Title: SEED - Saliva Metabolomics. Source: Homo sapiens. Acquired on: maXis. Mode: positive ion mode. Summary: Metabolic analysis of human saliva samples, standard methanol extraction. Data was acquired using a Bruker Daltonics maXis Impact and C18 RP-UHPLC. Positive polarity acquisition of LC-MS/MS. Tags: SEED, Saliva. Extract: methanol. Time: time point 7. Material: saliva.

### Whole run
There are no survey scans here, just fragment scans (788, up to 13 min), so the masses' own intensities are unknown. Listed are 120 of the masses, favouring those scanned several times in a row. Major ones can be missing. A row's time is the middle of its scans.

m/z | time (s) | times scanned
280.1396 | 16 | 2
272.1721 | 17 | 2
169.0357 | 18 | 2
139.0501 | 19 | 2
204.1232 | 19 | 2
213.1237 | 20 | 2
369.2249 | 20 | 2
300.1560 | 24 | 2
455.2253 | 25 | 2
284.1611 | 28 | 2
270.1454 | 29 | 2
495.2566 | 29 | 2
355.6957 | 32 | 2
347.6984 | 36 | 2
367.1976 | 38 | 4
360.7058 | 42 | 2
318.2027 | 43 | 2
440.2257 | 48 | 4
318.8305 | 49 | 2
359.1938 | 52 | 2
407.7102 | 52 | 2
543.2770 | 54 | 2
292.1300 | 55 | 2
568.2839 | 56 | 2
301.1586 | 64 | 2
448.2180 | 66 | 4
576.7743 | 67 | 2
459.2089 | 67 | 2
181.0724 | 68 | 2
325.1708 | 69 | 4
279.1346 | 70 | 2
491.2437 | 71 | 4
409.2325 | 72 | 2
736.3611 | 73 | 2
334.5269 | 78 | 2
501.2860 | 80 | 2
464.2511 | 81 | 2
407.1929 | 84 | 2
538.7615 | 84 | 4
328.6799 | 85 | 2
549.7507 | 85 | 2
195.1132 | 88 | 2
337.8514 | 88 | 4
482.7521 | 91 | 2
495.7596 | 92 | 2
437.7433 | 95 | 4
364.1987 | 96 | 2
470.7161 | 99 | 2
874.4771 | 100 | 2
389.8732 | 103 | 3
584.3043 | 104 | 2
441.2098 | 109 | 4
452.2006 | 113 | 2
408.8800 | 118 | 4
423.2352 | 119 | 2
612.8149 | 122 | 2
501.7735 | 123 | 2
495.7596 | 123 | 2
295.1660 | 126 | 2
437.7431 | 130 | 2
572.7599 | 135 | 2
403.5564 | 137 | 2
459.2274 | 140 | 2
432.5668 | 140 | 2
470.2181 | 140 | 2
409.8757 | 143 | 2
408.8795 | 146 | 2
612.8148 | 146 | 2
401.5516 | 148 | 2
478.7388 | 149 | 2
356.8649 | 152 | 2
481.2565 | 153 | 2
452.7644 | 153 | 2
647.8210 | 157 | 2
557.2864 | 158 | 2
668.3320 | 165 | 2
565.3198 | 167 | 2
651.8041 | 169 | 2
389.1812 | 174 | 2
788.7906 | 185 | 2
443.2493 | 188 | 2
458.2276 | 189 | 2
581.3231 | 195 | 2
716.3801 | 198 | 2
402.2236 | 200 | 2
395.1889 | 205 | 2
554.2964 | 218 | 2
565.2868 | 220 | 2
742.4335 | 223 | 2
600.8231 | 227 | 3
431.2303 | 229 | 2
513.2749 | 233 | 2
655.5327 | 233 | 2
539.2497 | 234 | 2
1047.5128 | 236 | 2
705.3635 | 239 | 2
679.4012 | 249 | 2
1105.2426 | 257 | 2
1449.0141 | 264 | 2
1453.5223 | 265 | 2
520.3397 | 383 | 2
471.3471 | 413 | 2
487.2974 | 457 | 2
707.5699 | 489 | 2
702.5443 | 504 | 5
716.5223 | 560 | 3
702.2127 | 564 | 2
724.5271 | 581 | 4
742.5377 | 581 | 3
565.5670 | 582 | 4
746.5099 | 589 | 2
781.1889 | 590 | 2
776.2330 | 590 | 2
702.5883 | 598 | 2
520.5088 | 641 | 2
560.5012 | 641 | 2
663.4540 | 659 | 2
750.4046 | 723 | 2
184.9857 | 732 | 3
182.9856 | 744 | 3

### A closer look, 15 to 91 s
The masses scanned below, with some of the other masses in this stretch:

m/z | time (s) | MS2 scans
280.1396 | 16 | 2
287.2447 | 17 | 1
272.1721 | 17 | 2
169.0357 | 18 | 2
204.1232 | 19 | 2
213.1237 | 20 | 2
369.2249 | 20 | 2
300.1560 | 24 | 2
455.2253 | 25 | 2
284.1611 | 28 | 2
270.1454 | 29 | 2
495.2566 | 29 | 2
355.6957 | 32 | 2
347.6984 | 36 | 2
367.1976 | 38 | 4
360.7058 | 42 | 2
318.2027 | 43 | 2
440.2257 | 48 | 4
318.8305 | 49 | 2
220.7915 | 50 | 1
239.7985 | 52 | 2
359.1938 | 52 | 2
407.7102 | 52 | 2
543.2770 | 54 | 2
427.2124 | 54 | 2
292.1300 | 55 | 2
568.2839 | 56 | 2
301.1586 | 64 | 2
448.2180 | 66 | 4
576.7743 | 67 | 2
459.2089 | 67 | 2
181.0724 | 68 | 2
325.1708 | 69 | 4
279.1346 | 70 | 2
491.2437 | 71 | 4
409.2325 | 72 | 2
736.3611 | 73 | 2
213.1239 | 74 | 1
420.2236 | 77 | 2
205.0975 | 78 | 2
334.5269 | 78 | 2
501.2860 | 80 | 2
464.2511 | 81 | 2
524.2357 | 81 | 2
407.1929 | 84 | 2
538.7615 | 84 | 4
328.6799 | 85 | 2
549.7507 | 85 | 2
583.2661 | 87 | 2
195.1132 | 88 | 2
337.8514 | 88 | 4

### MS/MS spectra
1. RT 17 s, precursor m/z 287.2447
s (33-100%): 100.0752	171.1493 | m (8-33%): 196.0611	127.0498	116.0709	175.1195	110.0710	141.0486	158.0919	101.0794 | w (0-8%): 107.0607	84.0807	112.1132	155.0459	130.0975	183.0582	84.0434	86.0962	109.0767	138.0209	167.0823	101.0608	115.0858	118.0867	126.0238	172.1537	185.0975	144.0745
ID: Low-mass fragments fit 158.0919 C6H12N3O2+, 116.0709 C5H10NO2+, 84.0807 C5H10N+. Formula candidates: C14H31N4O2+ 0.12. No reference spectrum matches.

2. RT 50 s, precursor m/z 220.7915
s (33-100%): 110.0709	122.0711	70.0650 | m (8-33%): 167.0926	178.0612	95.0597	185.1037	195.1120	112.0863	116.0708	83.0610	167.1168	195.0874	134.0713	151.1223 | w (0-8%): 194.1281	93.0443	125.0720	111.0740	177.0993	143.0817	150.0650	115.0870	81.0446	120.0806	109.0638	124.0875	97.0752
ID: No confident formula. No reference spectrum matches.

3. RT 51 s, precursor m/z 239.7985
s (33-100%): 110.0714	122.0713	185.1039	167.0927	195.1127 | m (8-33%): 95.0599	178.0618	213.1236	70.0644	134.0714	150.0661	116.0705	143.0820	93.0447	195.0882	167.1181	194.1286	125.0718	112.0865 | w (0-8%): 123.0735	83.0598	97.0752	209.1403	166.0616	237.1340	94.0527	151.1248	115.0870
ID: No confident formula. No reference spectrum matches.

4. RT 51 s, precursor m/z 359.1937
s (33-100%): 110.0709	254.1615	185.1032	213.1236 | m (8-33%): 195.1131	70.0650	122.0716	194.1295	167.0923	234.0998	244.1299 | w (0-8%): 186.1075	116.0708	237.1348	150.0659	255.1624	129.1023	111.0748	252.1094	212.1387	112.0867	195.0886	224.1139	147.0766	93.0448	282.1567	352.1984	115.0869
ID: Low-mass fragments fit 116.0708 C5H10NO2+, 112.0867 C5H10N3+, 110.0709 C5H8N3+, 70.0650 C4H8N+. Often a marker: 110.0709 (histidine immonium); isomers are possible. No confident formula. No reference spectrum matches.

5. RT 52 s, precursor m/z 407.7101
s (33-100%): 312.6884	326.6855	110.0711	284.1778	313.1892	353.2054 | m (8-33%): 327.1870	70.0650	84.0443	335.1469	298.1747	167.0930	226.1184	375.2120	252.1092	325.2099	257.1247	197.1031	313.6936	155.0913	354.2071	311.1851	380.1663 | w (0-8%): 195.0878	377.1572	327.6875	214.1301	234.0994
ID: Low-mass fragments fit 110.0711 C5H8N3+, 84.0443 C4H6NO+, 70.0650 C4H8N+. Often a marker: 110.0711 (histidine immonium), 84.0443 (glutamate or glutamine fragment), 70.0650 (proline immonium); isomers are possible. No confident formula. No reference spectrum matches.

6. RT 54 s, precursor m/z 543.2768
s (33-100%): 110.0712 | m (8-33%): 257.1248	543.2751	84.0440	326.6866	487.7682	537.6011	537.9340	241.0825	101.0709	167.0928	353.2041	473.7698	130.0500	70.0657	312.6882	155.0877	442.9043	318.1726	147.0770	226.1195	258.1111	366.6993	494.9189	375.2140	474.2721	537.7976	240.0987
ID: Low-mass fragments fit 130.0500 C5H8NO3+, 101.0709 C4H9N2O+, 84.0440 C4H6NO+, 70.0657 C4H8N+. Often a marker: 84.0440 (glutamate or glutamine fragment); isomers are possible. No confident formula. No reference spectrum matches.

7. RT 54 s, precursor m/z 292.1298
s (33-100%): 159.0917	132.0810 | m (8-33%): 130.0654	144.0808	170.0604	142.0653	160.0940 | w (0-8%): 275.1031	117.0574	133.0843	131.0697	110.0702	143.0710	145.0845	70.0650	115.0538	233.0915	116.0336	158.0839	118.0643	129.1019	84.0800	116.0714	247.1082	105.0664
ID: Likely Trp-Ser, NC(Cc1c[nH]c2ccccc12)C(=O)NC(CO)C(=O)O or a close isomer (C14H17N3O4, [M+H]+). Class: Carboxylic acids and derivatives.
Annotated peaks:
  170.0604 = C11H8NO+ (C3H10N2O3 lost)
  159.0917 = C10H11N2+ (C4H7NO4 lost)
  144.0808 = C10H10N+ (C4H8N2O4 lost)
  142.0653 = C10H8N+ (C4H10N2O4 lost)
  132.0810 = C9H10N+ (C5H8N2O4 lost)
  130.0654 = C9H8N+ (C5H10N2O4 lost)

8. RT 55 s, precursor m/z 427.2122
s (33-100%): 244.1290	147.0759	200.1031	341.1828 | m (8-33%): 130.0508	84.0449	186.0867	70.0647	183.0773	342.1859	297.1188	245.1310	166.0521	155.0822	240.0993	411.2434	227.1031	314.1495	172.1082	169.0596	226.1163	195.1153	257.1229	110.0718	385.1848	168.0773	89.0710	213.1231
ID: Low-mass fragments fit 147.0759 C5H11N2O3+, 130.0508 C5H8NO3+, 89.0710 C3H9N2O+, 84.0449 C4H6NO+, 70.0647 C4H8N+. Often a marker: 84.0449 (glutamate or glutamine fragment), 70.0647 (proline immonium); isomers are possible. No confident formula. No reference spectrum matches.

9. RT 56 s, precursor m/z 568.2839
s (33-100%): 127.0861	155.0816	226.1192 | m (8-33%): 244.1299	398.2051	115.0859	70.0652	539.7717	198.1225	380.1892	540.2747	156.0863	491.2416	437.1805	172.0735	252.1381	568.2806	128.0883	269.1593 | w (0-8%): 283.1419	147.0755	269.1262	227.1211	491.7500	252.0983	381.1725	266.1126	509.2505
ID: Low-mass fragments fit 115.0859 C5H11N2O+, 70.0652 C4H8N+. Often a marker: 70.0652 (proline immonium); isomers are possible. No confident formula. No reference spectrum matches.

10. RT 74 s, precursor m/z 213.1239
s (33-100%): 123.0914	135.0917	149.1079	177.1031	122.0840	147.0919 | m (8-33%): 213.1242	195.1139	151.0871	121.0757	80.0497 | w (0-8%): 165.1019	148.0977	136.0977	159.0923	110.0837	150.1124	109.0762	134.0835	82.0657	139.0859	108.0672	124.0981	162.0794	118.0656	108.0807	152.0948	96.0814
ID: Ion formula C10H17N2O3+; adduct and structure open.
Annotated peaks:
  213.1242 = C10H17N2O3+ precursor
  195.1139 = C10H15N2O2+ (H2O lost)
  177.1031 = C10H13N2O+ (2 H2O lost)
  165.1019 = C9H13N2O+ (CH4O2 lost)
  159.0923 = C10H11N2+ (3 H2O lost)
  151.0871 = C8H11N2O+ (C2H6O2 lost)
  149.1079 = C9H13N2+ (CH2O2 + H2O lost)
  147.0919 = C9H11N2+
  139.0859 = C7H11N2O+ (C3H6O2 lost)
  135.0917 = C8H11N2+ (C2H6O3 lost)
  123.0914 = C7H11N2+ (C3H6O3 lost)
  122.0840 = C7H10N2+•
  121.0757 = C7H9N2+ (C3H8O3 lost)
  109.0762 = C6H9N2+ (C4H8O3 lost)
  82.0657 = C5H8N+ (C5H9NO3 lost)
  80.0497 = C5H6N+ (C5H11NO3 lost)

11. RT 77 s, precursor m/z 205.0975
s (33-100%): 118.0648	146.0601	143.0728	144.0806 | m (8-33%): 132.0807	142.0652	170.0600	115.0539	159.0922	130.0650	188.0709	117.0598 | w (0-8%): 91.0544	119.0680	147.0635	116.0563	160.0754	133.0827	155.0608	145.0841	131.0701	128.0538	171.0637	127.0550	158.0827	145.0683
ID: C11H12N2O2, seen as [M+H]+. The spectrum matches Tryptophan, NC(Cc1c[nH]c2ccccc12)C(=O)O (MSI level 2).
Annotated peaks:
  188.0709 = C11H10NO2+ (NH3 lost)
  170.0600 = C11H8NO+ (H2O + NH3 lost)
  159.0922 = C10H11N2+ tryptophan immonium
  146.0601 = C9H8NO+ (C2H5NO lost)
  144.0806 = C10H10N+ (CH3NO2 lost)
  143.0728 = C10H9N+•
  142.0652 = C10H8N+ (CH5NO2 lost)
  132.0807 = C9H10N+ from *Cc1c[nH]c2ccccc12
  130.0650 = C9H8N+ indolylmethyl (quinolinium)
  127.0550 = C10H7+ (CH6N2O2 lost)
  118.0648 = C8H8N+ from *c1c[nH]c2ccccc12
  115.0539 = C9H7+ (C2H6N2O2 lost)
  91.0544 = C7H7+ (C4H6N2O2 lost)

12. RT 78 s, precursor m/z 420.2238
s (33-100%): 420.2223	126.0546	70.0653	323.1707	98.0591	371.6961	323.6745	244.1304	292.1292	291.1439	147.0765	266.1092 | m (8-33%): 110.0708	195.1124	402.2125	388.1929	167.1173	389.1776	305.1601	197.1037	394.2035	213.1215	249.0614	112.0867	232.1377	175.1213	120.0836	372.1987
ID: Neutral losses: H2O to 402.2125. Low-mass fragments fit 147.0765 C5H11N2O3+, 112.0867 C5H10N3+, 110.0708 C5H8N3+, 70.0653 C4H8N+. Often a marker: 110.0708 (histidine immonium), 70.0653 (proline immonium); isomers are possible. No confident formula. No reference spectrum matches.

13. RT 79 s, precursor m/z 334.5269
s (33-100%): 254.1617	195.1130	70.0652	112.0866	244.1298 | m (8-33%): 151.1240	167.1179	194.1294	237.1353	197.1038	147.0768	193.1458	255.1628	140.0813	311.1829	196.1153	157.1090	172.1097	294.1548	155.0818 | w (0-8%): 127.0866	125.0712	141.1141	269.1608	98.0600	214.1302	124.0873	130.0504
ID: Low-mass fragments fit 125.0712 C6H9N2O+, 112.0866 C5H10N3+, 70.0652 C4H8N+. Often a marker: 70.0652 (proline immonium); isomers are possible. No confident formula. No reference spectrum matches.

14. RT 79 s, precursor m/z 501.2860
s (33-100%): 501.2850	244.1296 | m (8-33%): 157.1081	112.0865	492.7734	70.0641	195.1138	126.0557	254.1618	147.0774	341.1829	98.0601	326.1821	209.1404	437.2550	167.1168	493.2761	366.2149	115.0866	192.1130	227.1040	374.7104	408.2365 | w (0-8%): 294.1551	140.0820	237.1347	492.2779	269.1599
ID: Low-mass fragments fit 157.1081 C6H13N4O+, 126.0557 C6H8NO2+, 115.0866 C5H11N2O+, 112.0865 C5H10N3+. No confident formula. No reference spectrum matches.

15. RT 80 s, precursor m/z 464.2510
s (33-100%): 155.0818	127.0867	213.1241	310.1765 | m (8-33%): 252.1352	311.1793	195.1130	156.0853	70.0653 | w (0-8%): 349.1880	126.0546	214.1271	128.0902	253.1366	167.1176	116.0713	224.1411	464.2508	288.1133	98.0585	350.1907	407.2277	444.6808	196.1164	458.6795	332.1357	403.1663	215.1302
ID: Likely NCC(=O)N1CCCC1C(=O)N1CCCC1C(=O)N1CCCC1C(=O)N1CCCC1C(=O)O or a close isomer (C22H33N5O6, [M+H]+). Class: Polypeptides.
Annotated peaks:
  464.2508 = C22H34N5O6+ precursor
  349.1880 = C17H25N4O4+ (C5H9NO2 lost)
  310.1765 = C15H24N3O4+ (C7H10N2O2 lost)
  252.1352 = C12H18N3O3+
  213.1241 = C10H17N2O3+
  195.1130 = C10H15N2O2+
  127.0867 = C6H11N2O+
  126.0546 = C6H8NO2+
  70.0653 = C4H8N+

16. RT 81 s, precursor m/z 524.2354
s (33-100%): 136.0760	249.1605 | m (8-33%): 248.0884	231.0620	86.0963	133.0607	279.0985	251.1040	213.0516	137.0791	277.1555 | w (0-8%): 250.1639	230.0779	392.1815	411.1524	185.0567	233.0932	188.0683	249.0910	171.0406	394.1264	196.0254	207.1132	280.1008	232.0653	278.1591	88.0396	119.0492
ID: Ion C23H34N5O9+, likely [M+H]+ of C23H33N5O9; structure open. Class: Polypeptides.
Annotated peaks:
  411.1524 = C17H23N4O8+ (C6H11NO lost)
  392.1815 = C19H26N3O6+ (C4H8N2O3 lost)
  279.0985 = C13H15N2O5+
  277.1555 = C15H21N2O3+
  251.1040 = C12H15N2O4+
  249.1605 = C14H21N2O2+
  248.0884 = C8H14N3O6+
  231.0620 = C8H11N2O6+
  230.0779 = C8H12N3O5+
  213.0516 = C8H9N2O5+
  185.0567 = C7H9N2O4+
  136.0760 = C8H10NO+
  133.0607 = C4H9N2O3+
  86.0963 = C5H12N+

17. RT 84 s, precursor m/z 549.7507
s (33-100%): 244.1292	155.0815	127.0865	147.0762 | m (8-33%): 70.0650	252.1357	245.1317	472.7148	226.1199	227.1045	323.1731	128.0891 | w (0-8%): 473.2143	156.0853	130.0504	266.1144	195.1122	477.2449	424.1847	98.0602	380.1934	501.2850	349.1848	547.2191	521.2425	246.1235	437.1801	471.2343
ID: Low-mass fragments fit 147.0762 C5H11N2O3+, 130.0504 C5H8NO3+, 70.0650 C4H8N+. Often a marker: 70.0650 (proline immonium); isomers are possible. No confident formula. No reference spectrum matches.

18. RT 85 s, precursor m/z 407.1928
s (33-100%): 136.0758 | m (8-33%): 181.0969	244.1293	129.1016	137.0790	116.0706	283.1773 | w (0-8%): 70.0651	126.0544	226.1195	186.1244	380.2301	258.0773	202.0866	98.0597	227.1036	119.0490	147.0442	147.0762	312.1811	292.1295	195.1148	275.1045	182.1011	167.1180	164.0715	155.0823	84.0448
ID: Tentatively Tyr-Gln-Pro, NC(=O)CCC(NC(=O)C(N)Cc1ccc(O)cc1)C(=O)N1CCCC1C(=O)O or a related isomer (C19H26N4O6, [M+H]+). Class: Carboxylic acids and derivatives.
Annotated peaks:
  283.1773 = C13H23N4O3+ (C6H4O3 lost)
  258.0773 = C14H12NO4+ (C5H15N3O2 lost)
  244.1293 = C10H18N3O4+ (C9H9NO2 lost)
  227.1036 = C10H15N2O4+ (C9H12N2O2 lost)
  226.1195 = C10H16N3O3+ (C9H11NO3 lost)
  202.0866 = C12H12NO2+
  186.1244 = C8H16N3O2+
  181.0969 = C9H13N2O2+
  147.0442 = C9H7O2+
  136.0758 = C8H10NO+
  129.1016 = C6H13N2O+
  126.0544 = C6H8NO2+
  119.0490 = C8H7O+
  116.0706 = C5H10NO2+
  98.0597 = C5H8NO+
  70.0651 = C4H8N+

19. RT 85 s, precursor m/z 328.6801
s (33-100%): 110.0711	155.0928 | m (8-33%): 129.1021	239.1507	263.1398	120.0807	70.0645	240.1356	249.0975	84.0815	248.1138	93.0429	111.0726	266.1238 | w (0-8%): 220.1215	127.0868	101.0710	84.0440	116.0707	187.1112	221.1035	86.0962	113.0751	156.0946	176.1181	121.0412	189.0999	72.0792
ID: Low-mass fragments fit 127.0868 C6H11N2O+, 120.0807 C8H10N+, 116.0707 C5H10NO2+, 110.0711 C5H8N3+, 101.0710 C4H9N2O+, 84.0815 C5H10N+, 84.0440 C4H6NO+, 70.0645 C4H8N+. Often a marker: 120.0807 (phenylalanine immonium), 110.0711 (histidine immonium), 70.0645 (proline immonium); isomers are possible. No confident formula. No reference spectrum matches.

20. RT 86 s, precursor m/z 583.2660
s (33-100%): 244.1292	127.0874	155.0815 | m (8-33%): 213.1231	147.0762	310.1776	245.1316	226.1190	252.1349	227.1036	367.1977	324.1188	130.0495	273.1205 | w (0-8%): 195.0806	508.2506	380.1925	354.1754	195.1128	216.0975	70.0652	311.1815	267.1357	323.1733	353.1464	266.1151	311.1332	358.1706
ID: Low-mass fragments fit 147.0762 C5H11N2O3+, 130.0495 C5H8NO3+, 127.0874 C6H11N2O+, 70.0652 C4H8N+. No confident formula. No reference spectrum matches.

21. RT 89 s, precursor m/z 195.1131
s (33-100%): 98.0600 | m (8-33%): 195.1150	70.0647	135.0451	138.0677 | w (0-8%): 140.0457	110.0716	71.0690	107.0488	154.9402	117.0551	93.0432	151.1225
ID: Ion formula C10H15N2O2+; adduct and structure open.
Annotated peaks:
  195.1150 = C10H15N2O2+ precursor
  98.0600 = C5H8NO+ (C5H7NO lost)
  70.0647 = C4H8N+ (C6H7NO2 lost)

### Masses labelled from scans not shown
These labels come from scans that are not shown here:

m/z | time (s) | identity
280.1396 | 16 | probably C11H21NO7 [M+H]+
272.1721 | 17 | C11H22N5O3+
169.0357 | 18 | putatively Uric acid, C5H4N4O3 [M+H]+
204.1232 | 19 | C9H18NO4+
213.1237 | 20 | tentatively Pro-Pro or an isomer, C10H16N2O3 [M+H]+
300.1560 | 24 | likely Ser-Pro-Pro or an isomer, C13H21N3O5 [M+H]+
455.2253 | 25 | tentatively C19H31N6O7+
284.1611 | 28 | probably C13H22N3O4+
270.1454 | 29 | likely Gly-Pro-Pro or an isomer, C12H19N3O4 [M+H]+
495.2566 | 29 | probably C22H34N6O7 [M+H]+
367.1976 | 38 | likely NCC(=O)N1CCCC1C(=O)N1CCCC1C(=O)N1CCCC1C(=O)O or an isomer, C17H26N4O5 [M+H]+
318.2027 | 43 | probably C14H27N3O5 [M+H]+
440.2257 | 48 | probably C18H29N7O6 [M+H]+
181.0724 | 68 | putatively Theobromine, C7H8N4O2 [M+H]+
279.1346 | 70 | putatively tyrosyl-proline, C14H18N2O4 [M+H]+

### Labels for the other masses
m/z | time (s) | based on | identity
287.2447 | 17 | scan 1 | not assigned
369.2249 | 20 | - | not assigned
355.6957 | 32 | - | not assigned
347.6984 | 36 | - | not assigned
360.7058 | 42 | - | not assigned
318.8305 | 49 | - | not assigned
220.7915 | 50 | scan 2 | not assigned
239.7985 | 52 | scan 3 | not assigned
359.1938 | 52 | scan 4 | not assigned
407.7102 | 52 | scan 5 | not assigned
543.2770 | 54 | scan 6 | not assigned
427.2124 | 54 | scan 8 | not assigned
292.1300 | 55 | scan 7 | likely Trp-Ser or an isomer, C14H17N3O4 [M+H]+
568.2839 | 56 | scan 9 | not assigned
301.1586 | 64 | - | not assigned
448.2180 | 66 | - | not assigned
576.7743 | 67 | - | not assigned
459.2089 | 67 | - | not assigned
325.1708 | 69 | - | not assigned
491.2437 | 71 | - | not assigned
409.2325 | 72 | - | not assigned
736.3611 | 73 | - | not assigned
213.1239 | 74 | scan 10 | C10H17N2O3+
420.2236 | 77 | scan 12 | not assigned
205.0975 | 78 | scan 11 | putatively Tryptophan, C11H12N2O2 [M+H]+
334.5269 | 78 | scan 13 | not assigned
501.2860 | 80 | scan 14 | not assigned
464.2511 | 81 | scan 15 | likely NCC(=O)N1CCCC1C(=O)N1CCCC1C(=O)N1CCCC1C(=O)N1CCCC1C(=O)O or an isomer, C22H33N5O6 [M+H]+
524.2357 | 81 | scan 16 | probably C23H33N5O9 [M+H]+
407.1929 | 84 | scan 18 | tentatively Tyr-Gln-Pro or an isomer, C19H26N4O6 [M+H]+
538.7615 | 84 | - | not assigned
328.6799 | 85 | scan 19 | not assigned
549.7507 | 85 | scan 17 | not assigned
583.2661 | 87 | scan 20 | not assigned
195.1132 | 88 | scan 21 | C10H15N2O2+
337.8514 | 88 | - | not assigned